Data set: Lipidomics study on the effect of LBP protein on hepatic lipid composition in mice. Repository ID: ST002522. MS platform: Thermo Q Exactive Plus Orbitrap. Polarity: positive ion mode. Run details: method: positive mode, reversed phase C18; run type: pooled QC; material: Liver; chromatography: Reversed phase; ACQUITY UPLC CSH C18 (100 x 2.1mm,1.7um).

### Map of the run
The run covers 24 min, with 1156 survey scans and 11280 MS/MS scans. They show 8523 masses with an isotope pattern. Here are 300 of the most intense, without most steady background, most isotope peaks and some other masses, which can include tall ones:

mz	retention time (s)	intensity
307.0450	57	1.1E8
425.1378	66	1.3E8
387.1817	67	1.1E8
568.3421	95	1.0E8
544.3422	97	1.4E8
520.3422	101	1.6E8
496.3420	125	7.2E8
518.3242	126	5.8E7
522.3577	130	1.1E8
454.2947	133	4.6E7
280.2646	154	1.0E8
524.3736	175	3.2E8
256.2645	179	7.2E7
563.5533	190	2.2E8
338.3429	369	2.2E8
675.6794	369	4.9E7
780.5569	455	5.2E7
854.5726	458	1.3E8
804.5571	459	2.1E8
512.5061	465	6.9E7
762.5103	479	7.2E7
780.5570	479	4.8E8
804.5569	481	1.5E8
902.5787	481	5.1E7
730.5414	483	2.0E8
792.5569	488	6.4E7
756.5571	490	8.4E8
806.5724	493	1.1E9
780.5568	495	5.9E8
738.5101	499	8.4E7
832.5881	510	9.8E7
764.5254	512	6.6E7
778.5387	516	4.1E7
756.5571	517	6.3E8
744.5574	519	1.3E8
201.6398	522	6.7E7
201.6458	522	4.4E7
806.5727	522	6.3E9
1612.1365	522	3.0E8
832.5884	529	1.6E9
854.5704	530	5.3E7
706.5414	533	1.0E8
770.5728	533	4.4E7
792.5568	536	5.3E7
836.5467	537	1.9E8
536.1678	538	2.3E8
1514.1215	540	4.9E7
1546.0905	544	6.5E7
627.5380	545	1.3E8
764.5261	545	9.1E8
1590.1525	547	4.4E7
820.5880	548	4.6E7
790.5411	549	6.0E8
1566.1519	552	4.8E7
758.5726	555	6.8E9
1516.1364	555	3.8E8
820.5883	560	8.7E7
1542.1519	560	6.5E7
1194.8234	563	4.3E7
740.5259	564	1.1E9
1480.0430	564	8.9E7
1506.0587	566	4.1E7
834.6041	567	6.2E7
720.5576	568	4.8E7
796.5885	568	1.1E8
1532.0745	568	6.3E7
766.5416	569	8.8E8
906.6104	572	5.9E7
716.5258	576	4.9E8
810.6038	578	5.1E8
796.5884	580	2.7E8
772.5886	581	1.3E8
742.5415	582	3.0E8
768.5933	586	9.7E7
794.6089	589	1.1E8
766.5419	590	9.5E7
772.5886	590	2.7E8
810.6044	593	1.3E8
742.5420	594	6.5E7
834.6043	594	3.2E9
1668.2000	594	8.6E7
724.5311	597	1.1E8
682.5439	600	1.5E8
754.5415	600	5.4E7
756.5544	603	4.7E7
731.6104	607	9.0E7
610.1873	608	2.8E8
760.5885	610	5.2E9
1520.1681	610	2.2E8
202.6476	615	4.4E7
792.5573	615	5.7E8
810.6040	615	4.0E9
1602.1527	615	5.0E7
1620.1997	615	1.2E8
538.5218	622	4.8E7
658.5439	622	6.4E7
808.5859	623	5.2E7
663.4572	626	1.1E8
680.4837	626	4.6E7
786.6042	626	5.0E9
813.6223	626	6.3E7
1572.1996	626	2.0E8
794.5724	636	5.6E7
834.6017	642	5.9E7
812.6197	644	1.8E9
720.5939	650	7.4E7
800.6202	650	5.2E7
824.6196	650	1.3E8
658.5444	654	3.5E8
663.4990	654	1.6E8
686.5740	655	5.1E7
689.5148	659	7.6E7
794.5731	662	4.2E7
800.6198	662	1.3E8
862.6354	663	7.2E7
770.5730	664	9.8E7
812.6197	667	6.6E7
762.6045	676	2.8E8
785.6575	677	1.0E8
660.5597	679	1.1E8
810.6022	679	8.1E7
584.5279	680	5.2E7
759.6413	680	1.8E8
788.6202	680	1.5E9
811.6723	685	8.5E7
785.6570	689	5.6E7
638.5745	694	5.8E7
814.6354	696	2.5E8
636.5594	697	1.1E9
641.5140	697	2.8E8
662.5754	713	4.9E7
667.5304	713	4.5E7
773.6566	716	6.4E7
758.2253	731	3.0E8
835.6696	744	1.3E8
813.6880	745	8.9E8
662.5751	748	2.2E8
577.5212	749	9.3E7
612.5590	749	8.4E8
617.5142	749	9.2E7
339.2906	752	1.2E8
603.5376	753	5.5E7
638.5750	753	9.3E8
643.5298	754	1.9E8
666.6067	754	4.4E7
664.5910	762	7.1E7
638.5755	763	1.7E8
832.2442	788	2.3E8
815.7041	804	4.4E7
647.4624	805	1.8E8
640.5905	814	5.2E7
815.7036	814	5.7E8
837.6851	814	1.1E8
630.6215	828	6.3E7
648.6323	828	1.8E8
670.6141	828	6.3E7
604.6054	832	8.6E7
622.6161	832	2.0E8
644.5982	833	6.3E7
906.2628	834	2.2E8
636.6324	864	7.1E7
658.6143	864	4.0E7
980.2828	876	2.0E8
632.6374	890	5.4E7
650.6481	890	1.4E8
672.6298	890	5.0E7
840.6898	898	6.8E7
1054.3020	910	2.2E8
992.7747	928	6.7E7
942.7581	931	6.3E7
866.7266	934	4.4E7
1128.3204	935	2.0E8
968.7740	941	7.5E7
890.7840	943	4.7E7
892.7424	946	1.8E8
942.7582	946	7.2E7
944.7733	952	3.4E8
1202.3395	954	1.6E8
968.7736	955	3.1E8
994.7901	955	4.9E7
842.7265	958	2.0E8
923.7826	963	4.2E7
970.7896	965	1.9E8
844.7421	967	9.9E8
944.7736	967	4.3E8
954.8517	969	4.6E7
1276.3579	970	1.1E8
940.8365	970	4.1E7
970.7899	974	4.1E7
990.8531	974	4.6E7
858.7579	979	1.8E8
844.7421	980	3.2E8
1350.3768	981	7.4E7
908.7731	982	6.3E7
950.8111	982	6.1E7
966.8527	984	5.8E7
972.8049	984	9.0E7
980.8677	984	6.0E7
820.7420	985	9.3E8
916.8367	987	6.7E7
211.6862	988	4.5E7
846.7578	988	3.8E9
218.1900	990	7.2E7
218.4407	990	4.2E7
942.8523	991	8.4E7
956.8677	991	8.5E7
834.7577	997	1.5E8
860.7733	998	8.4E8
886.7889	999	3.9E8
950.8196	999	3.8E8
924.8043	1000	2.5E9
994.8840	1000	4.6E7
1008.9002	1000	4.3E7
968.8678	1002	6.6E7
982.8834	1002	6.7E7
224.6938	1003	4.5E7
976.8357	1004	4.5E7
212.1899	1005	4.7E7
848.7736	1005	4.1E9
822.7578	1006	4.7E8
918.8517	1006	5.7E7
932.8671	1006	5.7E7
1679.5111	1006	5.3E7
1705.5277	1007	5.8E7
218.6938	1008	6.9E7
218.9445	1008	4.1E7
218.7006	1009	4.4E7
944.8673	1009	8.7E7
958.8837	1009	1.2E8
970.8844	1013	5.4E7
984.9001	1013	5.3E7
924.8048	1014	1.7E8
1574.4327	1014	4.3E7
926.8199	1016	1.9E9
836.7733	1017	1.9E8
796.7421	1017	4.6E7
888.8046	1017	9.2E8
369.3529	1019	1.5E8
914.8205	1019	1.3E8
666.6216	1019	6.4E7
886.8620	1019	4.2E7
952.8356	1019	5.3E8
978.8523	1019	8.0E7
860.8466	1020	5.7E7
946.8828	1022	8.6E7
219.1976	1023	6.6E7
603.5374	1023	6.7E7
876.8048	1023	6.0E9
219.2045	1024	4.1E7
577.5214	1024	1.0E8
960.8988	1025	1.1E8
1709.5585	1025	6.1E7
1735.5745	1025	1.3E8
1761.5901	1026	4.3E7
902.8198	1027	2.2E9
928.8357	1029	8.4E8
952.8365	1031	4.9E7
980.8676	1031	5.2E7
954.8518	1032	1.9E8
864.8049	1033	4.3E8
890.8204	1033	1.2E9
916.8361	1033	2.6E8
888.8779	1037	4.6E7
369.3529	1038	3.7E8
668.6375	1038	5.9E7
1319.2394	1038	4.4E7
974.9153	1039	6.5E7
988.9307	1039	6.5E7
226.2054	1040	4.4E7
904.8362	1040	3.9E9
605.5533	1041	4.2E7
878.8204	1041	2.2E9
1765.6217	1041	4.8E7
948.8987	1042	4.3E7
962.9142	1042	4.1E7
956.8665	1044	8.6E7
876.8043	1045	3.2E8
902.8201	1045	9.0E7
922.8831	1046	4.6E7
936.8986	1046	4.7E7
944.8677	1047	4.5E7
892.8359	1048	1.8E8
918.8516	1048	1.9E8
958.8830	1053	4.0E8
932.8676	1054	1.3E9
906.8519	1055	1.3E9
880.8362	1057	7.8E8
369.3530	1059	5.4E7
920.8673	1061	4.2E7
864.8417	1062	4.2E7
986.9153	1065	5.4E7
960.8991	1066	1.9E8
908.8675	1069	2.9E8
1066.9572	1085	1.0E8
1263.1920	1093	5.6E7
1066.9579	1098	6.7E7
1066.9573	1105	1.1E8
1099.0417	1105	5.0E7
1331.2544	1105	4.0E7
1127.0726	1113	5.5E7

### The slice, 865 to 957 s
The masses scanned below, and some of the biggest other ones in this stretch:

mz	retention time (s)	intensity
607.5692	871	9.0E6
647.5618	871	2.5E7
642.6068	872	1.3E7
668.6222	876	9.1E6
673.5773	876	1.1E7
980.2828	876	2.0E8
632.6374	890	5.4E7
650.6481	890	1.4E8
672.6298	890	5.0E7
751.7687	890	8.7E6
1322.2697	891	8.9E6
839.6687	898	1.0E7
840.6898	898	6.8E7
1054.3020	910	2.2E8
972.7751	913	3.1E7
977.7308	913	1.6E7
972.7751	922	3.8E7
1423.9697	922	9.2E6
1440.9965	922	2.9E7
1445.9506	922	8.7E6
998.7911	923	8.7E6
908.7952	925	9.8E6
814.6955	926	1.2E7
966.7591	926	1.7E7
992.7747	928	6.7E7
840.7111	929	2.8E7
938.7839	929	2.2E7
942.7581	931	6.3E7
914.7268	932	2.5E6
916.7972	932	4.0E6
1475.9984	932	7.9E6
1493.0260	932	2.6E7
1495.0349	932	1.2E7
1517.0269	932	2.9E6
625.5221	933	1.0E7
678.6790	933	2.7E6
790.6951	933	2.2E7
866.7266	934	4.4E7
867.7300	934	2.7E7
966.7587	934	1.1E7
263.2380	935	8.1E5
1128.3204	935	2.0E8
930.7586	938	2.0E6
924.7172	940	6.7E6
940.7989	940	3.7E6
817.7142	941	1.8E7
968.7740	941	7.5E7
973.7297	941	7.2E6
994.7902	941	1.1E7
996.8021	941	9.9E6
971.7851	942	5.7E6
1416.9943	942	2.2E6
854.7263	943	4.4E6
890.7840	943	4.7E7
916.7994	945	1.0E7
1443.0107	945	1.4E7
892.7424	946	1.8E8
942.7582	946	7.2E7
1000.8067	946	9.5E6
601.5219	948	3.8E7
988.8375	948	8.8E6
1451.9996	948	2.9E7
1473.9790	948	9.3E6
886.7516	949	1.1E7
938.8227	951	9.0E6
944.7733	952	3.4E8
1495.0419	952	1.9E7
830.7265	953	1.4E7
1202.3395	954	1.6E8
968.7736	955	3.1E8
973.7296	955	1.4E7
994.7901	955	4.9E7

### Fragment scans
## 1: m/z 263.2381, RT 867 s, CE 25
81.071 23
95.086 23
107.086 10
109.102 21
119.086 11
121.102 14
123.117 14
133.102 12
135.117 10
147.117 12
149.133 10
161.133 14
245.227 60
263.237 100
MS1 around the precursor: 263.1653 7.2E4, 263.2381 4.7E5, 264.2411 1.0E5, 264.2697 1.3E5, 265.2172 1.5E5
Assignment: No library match. No confident formula. By mass alone: 123.117 C9H15+, 119.086 C9H11+, 109.102 C8H13+, 107.086 C8H11+, 95.086 C7H11+, 81.071 C6H9+.

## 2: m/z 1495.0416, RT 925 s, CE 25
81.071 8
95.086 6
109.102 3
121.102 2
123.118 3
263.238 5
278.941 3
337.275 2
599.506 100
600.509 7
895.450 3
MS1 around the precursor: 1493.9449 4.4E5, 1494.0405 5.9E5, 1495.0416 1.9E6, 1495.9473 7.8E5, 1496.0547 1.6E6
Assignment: Tentative composition C83H150NO17P2+. A better scan would help confirm this. Much of the strong signal is not assigned to this ion.

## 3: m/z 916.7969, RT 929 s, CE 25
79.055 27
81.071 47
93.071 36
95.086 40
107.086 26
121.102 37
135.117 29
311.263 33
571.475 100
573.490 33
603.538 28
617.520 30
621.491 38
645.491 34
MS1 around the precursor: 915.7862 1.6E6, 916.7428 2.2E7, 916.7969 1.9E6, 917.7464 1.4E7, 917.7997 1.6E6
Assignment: Tentative composition C57H106NO7+. Confidence 0.74. The spectrum may be mixed.
Peak assignments:
  79.055 = C6H7+
  81.071 = C6H9+
  93.071 = C7H9+
  95.086 = C7H11+
  107.086 = C8H11+
  135.117 = C10H15+
  311.263 = C22H33N+•
  571.475 = C37H63O4+
  573.490 = C37H65O4+
  603.538 = C39H71O4+
  617.520 = C39H69O5+

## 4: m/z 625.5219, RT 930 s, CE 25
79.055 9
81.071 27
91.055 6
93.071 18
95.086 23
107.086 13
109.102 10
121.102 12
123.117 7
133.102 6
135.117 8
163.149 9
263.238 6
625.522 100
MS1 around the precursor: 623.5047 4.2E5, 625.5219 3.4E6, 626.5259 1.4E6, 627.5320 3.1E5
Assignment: The ion is C41H69O4+. Confidence 0.94. Class: Glycerolipids.
Peak assignments:
  79.055 = C6H7+
  81.071 = C6H9+
  91.055 = C7H7+
  93.071 = C7H9+
  95.086 = C7H11+
  107.086 = C8H11+
  109.102 = C8H13+
  123.117 = C9H15+
  133.102 = C10H13+
  135.117 = C10H15+
  163.149 = C12H19+
  263.238 = C18H31O+
  625.522 = C41H69O4+ precursor

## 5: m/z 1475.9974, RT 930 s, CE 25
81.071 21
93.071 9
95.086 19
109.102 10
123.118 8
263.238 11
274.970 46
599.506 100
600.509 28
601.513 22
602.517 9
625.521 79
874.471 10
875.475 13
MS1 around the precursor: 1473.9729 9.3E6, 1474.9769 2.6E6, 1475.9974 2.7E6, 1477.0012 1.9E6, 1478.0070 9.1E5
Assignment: Tentative composition C83H145O17P2+. Much of the strong signal is not assigned to this ion.

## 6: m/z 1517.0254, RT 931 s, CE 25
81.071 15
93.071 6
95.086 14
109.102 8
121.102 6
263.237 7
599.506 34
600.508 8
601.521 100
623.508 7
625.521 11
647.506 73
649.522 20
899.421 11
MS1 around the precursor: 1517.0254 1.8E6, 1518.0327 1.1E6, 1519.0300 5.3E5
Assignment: Tentative composition C85H148NO17P2+. Much of the strong signal is not assigned to this ion.

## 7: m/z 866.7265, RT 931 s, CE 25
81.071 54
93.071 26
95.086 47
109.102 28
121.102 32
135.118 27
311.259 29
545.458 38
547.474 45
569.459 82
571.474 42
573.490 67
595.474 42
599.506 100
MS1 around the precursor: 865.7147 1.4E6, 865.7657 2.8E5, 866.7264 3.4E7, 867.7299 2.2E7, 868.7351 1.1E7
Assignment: Lipid: TG 52:7 (C55H92O6, [M+NH4]+).
Peak assignments:
  81.071 = C6H9+
  93.071 = C7H9+
  95.086 = C7H11+
  109.102 = C8H13+
  135.118 = C10H15+
  569.459 = C37H61O4+
  571.474 = C37H63O4+
  573.490 = C37H65O4+
  599.506 = C39H67O4+

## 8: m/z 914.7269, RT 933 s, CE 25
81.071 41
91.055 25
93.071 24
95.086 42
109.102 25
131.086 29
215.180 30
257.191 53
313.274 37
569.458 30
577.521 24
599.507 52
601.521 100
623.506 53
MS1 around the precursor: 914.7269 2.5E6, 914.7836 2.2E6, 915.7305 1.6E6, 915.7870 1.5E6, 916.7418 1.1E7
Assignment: The ion is C57H97NNaO6+. This ion alone may not settle the call. Confidence 0.93.
Peak assignments:
  81.071 = C6H9+
  91.055 = C7H7+
  93.071 = C7H9+
  95.086 = C7H11+
  109.102 = C8H13+
  131.086 = C10H11+
  215.180 = C16H23+
  257.191 = C16H26NaO+
  569.458 = C35H62NaO4+
  577.521 = C35H70NaO4+
  601.521 = C37H70NaO4+

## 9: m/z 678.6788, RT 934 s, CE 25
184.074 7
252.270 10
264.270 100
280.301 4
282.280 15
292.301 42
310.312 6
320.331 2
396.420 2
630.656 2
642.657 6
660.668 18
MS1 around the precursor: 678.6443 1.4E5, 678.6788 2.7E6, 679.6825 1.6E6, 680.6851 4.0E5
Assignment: ceramide; Cer 44:1;O2; C44H87NO3; [M+H]+.
Peak assignments:
  660.668 = C44H86NO2+

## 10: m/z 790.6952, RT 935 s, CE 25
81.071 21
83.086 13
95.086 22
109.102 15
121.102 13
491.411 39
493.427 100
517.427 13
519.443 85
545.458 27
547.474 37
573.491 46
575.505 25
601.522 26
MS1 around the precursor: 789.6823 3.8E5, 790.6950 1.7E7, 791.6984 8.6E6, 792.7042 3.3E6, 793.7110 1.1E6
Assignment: triacylglycerol; TG 46:3; C49H88O6; [M+NH4]+.
Peak assignments:
  81.071 = C6H9+
  83.086 = C6H11+
  95.086 = C7H11+
  109.102 = C8H13+
  517.427 = C33H57O4+
  573.491 = C37H65O4+
  601.522 = C39H69O4+

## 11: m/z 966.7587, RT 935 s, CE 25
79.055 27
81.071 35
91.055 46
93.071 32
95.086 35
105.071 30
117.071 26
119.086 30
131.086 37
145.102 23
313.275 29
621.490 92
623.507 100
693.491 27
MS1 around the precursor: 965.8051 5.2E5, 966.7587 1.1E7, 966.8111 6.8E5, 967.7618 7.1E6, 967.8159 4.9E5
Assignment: Likely formula C63H96O6 ([M+NH4]+, ion C63H100NO6+). Confidence 0.95. Class: Glycerolipids.
Peak assignments:
  79.055 = C6H7+
  81.071 = C6H9+
  91.055 = C7H7+
  93.071 = C7H9+
  95.086 = C7H11+
  105.071 = C8H9+
  117.071 = C9H9+
  119.086 = C9H11+
  131.086 = C10H11+
  145.102 = C11H13+
  313.275 = C19H37O3+
  621.490 = C41H65O4+
  623.507 = C41H67O4+
  693.491 = C47H65O4+

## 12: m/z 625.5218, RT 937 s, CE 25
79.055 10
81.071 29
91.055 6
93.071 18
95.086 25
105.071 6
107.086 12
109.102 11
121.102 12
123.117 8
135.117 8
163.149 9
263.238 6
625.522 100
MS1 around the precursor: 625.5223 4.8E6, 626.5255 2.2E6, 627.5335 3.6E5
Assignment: The ion is C41H69O4+. Confidence 0.94.
Peak assignments:
  79.055 = C6H7+
  81.071 = C6H9+
  91.055 = C7H7+
  93.071 = C7H9+
  95.086 = C7H11+
  105.071 = C8H9+
  107.086 = C8H11+
  109.102 = C8H13+
  123.117 = C9H15+
  135.117 = C10H15+
  163.149 = C12H19+
  625.522 = C41H69O4+ precursor

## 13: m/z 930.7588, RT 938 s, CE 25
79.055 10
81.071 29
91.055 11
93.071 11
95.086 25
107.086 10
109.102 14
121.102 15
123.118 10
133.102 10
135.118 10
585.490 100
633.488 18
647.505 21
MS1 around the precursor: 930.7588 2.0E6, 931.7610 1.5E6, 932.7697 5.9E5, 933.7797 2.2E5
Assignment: Level 3: TG 57:10 | C60H96O6 | [M+NH4]+.
Peak assignments:
  79.055 = C6H7+
  81.071 = C6H9+
  91.055 = C7H7+
  93.071 = C7H9+
  95.086 = C7H11+
  107.086 = C8H11+
  109.102 = C8H13+
  123.118 = C9H15+
  133.102 = C10H13+
  135.118 = C10H15+

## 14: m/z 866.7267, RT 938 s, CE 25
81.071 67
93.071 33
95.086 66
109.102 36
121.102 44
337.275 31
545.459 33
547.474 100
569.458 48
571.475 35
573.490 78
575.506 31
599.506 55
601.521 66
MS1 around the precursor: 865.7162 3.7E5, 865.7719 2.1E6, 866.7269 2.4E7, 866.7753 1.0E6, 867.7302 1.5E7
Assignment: triacylglycerol; TG 52:7; C55H92O6; [M+NH4]+.
Peak assignments:
  81.071 = C6H9+
  93.071 = C7H9+
  95.086 = C7H11+
  109.102 = C8H13+
  545.459 = C35H61O4+
  571.475 = C37H63O4+
  575.506 = C37H67O4+

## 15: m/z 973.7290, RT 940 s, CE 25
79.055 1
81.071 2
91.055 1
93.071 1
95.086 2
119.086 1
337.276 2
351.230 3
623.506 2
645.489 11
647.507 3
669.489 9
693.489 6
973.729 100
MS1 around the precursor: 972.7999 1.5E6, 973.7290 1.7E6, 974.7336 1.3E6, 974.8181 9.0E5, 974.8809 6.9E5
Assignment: Likely formula C63H98O6 ([M+Na]+, ion C63H98NaO6+). Confidence 0.94. Class: Glycerolipids.
Peak assignments:
  79.055 = C6H7+
  81.071 = C6H9+
  91.055 = C7H7+
  93.071 = C7H9+
  95.086 = C7H11+
  119.086 = C9H11+
  337.276 = C21H37O3+
  645.489 = C41H66NaO4+
  669.489 = C43H66NaO4+
  693.489 = C45H66NaO4+
  973.729 = C63H98NaO6+ precursor

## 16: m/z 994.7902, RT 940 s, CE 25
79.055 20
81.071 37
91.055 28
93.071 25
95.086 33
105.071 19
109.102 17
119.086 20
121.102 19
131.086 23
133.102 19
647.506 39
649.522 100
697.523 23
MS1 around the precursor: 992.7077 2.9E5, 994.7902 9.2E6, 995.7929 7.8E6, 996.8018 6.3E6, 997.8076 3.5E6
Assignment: triacylglycerol; TG 62:13; C65H100O6; [M+NH4]+.
Peak assignments:
  79.055 = C6H7+
  81.071 = C6H9+
  91.055 = C7H7+
  93.071 = C7H9+
  95.086 = C7H11+
  105.071 = C8H9+
  109.102 = C8H13+
  119.086 = C9H11+
  131.086 = C10H11+
  133.102 = C10H13+
  647.506 = C43H67O4+
  649.522 = C43H69O4+
  697.523 = C47H69O4+

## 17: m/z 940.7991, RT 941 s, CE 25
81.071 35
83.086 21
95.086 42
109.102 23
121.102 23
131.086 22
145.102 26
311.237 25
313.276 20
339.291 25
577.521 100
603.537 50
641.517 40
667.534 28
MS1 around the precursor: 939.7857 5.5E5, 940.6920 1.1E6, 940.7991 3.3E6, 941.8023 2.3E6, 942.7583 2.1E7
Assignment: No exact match. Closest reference: TG 56:6 ([M+NH4]+ 924.8015), shifted by +15.9949 (+O). Likely C59H102O7, observed as [M+NH4]+. The link is tentative.
Peak assignments:
  95.086 = C7H11+
  109.102 = C8H13+
  131.086 = C10H11+
  145.102 = C11H13+
  313.276 = C19H37O3+
  339.291 = C21H39O3+
  603.537 = C39H71O4+
  641.517 = C41H69O5+
  667.534 = C43H71O5+

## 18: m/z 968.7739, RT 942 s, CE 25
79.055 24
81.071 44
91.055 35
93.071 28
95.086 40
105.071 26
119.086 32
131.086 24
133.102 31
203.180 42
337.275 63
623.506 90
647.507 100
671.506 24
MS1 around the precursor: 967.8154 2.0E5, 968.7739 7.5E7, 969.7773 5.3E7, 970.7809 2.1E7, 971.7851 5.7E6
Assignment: Comes out with scan 15, and together they fit one molecule, C63H98O6, as [M+Na]+ there and [M+NH4]+ here. triacylglycerol; TG 60:12; C63H98O6; [M+NH4]+.
Peak assignments:
  79.055 = C6H7+
  81.071 = C6H9+
  91.055 = C7H7+
  93.071 = C7H9+
  95.086 = C7H11+
  105.071 = C8H9+
  119.086 = C9H11+
  131.086 = C10H11+
  133.102 = C10H13+
  203.180 = C15H23+
  623.506 = C41H67O4+
  647.507 = C43H67O4+
  671.506 = C45H67O4+

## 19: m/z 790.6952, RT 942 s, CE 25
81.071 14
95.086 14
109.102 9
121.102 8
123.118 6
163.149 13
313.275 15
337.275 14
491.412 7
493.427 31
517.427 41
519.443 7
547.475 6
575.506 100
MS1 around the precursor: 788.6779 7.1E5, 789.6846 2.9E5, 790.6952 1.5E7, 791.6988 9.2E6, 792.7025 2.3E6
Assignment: Level 3: TG 46:3 | C49H88O6 | [M+NH4]+. Only the total of carbons and double bonds is known.
Peak assignments:
  81.071 = C6H9+
  95.086 = C7H11+
  109.102 = C8H13+
  123.118 = C9H15+
  163.149 = C12H19+
  491.412 = C31H55O4+
  493.427 = C31H57O4+
  517.427 = C33H57O4+
  547.475 = C35H63O4+

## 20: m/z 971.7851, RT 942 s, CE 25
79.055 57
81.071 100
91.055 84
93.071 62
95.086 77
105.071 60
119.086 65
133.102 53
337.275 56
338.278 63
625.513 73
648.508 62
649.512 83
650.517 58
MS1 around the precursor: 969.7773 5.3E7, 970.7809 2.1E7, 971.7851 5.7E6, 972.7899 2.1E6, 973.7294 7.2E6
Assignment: The ion is C62H103N2O6+. This ion alone may not settle the call. Confidence 0.98.
Peak assignments:
  79.055 = C6H7+
  81.071 = C6H9+
  91.055 = C7H7+
  93.071 = C7H9+
  95.086 = C7H11+
  105.071 = C8H9+
  119.086 = C9H11+
  133.102 = C10H13+
  337.275 = C21H37O3+
  625.513 = C43H65N2O+
  649.512 = C42H67NO4+•

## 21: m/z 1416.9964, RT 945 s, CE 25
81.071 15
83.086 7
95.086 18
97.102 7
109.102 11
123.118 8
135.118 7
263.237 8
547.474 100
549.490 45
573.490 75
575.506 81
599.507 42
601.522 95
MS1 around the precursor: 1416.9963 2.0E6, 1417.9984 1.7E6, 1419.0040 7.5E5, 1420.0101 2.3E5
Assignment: Tentative composition C77H144NO17P2+. Much of the strong signal is not assigned to this ion.

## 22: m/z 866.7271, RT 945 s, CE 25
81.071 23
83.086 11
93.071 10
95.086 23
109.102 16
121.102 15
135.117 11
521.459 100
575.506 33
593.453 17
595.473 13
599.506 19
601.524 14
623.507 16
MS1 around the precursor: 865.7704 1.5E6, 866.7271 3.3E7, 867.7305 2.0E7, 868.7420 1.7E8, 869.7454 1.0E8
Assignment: triacylglycerol; TG 52:7; C55H92O6; [M+NH4]+.
Peak assignments:
  81.071 = C6H9+
  83.086 = C6H11+
  93.071 = C7H9+
  95.086 = C7H11+
  109.102 = C8H13+
  135.117 = C10H15+
  521.459 = C33H61O4+
  575.506 = C37H67O4+
  599.506 = C39H67O4+
  601.524 = C39H69O4+
  623.507 = C41H67O4+

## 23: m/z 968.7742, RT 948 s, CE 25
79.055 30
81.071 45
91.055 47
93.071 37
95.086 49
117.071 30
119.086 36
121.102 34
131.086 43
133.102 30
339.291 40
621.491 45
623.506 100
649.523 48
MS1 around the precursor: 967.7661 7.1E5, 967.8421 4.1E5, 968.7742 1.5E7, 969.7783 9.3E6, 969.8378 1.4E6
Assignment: Appears at about the same time as scan 15, and together they fit one molecule, C63H98O6, as [M+Na]+ there and [M+NH4]+ here. The ion is then C63H102NO6+.
Peak assignments:
  79.055 = C6H7+
  81.071 = C6H9+
  91.055 = C7H7+
  93.071 = C7H9+
  95.086 = C7H11+
  117.071 = C9H9+
  119.086 = C9H11+
  131.086 = C10H11+
  133.102 = C10H13+
  621.491 = C41H65O4+
  623.506 = C41H67O4+
  649.523 = C43H69O4+

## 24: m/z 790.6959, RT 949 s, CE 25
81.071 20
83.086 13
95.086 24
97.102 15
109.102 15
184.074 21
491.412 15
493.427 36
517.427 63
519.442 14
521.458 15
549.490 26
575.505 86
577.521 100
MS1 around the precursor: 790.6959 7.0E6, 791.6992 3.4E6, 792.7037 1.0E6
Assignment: Level 3: TG 46:3 | C49H88O6 | [M+NH4]+. Sum composition; the individual chains are not resolved.
Peak assignments:
  81.071 = C6H9+
  83.086 = C6H11+
  95.086 = C7H11+
  97.102 = C7H13+
  109.102 = C8H13+
  491.412 = C31H55O4+

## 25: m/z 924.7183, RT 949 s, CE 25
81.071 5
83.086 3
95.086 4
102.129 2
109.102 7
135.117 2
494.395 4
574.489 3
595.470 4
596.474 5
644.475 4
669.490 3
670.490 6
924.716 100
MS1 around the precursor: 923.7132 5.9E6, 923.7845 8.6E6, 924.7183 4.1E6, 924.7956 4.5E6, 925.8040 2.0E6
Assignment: Tentative composition C59H96NaO6+. The spectrum may be mixed.

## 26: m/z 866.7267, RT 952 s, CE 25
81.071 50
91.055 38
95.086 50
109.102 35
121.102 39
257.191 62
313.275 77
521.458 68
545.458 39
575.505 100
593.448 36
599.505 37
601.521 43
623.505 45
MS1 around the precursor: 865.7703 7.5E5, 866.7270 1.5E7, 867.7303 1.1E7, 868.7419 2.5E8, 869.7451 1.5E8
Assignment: The ion is C55H96NO6+. Confidence 0.95. Class: Glycerolipids.
Peak assignments:
  81.071 = C6H9+
  91.055 = C7H7+
  95.086 = C7H11+
  109.102 = C8H13+
  593.448 = C38H59NO4+•

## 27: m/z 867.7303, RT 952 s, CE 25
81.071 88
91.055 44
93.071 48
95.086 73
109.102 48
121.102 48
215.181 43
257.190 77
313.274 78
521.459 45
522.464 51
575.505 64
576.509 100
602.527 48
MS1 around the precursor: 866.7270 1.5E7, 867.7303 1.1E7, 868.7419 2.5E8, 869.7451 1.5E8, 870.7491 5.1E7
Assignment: The ion is C55H96NO6+. The selected precursor is its M+1 isotope peak. Confidence 0.97.

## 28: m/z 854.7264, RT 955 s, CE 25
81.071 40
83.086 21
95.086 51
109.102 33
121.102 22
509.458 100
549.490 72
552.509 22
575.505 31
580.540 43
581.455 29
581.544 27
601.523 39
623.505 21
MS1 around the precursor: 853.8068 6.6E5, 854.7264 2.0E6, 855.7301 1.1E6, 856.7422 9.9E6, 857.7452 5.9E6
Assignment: The ion is C54H96NO6+. Confidence 0.95. Class: Glycerolipids.
Peak assignments:
  81.071 = C6H9+
  83.086 = C6H11+
  95.086 = C7H11+
  109.102 = C8H13+
  601.523 = C39H69O4+

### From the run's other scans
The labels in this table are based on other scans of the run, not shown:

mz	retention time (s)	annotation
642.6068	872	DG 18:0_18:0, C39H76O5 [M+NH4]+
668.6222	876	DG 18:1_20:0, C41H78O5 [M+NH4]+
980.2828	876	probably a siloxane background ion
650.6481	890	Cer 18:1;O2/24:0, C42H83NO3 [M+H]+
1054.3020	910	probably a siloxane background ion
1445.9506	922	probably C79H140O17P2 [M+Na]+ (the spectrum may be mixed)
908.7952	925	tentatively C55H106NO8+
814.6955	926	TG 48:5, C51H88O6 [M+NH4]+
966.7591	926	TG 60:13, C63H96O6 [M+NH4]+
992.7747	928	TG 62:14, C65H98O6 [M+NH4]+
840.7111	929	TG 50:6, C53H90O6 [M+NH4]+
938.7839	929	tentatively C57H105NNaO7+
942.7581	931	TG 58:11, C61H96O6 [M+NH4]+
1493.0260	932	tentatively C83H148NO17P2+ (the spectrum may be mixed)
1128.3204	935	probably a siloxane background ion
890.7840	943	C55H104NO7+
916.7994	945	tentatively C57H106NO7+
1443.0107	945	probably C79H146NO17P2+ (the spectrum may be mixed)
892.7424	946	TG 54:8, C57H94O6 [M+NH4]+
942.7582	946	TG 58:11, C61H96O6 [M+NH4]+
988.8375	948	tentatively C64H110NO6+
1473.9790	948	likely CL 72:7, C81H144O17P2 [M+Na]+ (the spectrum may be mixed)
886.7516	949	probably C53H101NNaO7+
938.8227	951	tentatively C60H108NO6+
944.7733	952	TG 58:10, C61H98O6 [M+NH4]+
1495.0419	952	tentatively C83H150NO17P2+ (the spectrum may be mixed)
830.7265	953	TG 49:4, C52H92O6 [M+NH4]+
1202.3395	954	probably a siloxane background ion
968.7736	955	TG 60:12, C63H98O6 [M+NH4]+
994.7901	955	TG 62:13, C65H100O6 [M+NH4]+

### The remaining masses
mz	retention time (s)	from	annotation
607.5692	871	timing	probably [M+H-H2O]+ of the molecule that gives 642.6068 (DG 18:0_18:0)
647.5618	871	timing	probably [M+Na]+ of the molecule that gives 642.6068 (DG 18:0_18:0)
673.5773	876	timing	probably [M+Na]+ of the molecule that gives 668.6222 (DG 18:1_20:0)
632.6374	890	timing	probably [M+H-H2O]+ of the molecule that gives 650.6481 (Cer 18:1;O2/24:0)
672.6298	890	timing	probably [M+Na]+ of the molecule that gives 650.6481 (Cer 18:1;O2/24:0)
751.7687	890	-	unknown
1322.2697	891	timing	probably [2M+Na]+ of the molecule that gives 650.6481 (Cer 18:1;O2/24:0)
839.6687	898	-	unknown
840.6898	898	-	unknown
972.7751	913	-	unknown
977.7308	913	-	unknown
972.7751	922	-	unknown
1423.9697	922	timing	probably [M+H]+ of the molecule that gives 1445.9506 (C79H140O17P2)
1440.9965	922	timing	probably [M+NH4]+ of the molecule that gives 1445.9506 (C79H140O17P2)
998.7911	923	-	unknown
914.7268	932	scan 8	probably C57H97NNaO6+
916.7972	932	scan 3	tentatively C57H106NO7+ (the spectrum may be mixed)
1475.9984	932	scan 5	tentatively C83H145O17P2+ (the spectrum may be mixed)
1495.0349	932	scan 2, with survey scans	probably an isotope peak of 1493.0260, and not the ion that its scan alone suggests
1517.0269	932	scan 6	tentatively C85H148NO17P2+ (the spectrum may be mixed)
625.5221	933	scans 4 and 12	C41H69O4+
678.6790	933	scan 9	Cer 44:1;O2, C44H87NO3 [M+H]+
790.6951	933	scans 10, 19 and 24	TG 46:3, C49H88O6 [M+NH4]+
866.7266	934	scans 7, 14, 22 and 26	TG 52:7, C55H92O6 [M+NH4]+
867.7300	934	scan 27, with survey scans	probably an isotope peak of 866.7266
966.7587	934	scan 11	probably C63H96O6 [M+NH4]+
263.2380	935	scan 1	unknown
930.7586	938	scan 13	TG 57:10, C60H96O6 [M+NH4]+
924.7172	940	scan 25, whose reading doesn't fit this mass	unknown
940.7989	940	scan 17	probably C59H102O7 [M+NH4]+
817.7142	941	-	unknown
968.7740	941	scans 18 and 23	TG 60:12, C63H98O6 [M+NH4]+
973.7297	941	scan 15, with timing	probably [M+Na]+ of the molecule that gives 968.7740 (TG 60:12)
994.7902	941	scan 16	TG 62:13, C65H100O6 [M+NH4]+
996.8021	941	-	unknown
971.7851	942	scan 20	probably C62H103N2O6+
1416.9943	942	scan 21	tentatively C77H144NO17P2+ (the spectrum may be mixed)
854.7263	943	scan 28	C54H96NO6+
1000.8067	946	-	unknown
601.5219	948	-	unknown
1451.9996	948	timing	probably [M+H]+ of the molecule that gives 1473.9790 (likely CL 72:7)
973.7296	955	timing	probably [M+Na]+ of the molecule that gives 968.7736 (TG 60:12)

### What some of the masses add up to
- At 872 s, 3 masses probably come from one molecule, DG 18:0_18:0 (C39H76O5): 642.6068 [M+NH4]+, 647.5618 [M+Na]+ and 607.5692 [M+H-H2O]+.
- At 876 s, 2 masses probably come from one molecule, DG 18:1_20:0 (C41H78O5): 668.6222 [M+NH4]+ and 673.5773 [M+Na]+.
- At 890 s, 4 masses probably come from one molecule, Cer 18:1;O2/24:0 (C42H83NO3): 650.6481 [M+H]+, 672.6298 [M+Na]+, 632.6374 [M+H-H2O]+ and 1322.2697 [2M+Na]+.
- At 922 s, 3 masses probably come from one molecule, C79H140O17P2: 1445.9506 [M+Na]+, 1423.9697 [M+H]+ and 1440.9965 [M+NH4]+.
- At 941 s, 2 masses probably come from one molecule, TG 60:12 (C63H98O6): 968.7740 [M+NH4]+ and 973.7297 [M+Na]+.
- At 948 s, 2 masses probably come from one molecule, likely CL 72:7 (C81H144O17P2): 1473.9790 [M+Na]+ and 1451.9996 [M+H]+.
- At 955 s, 2 masses probably come from one molecule, TG 60:12 (C63H98O6): 968.7736 [M+NH4]+ and 973.7296 [M+Na]+.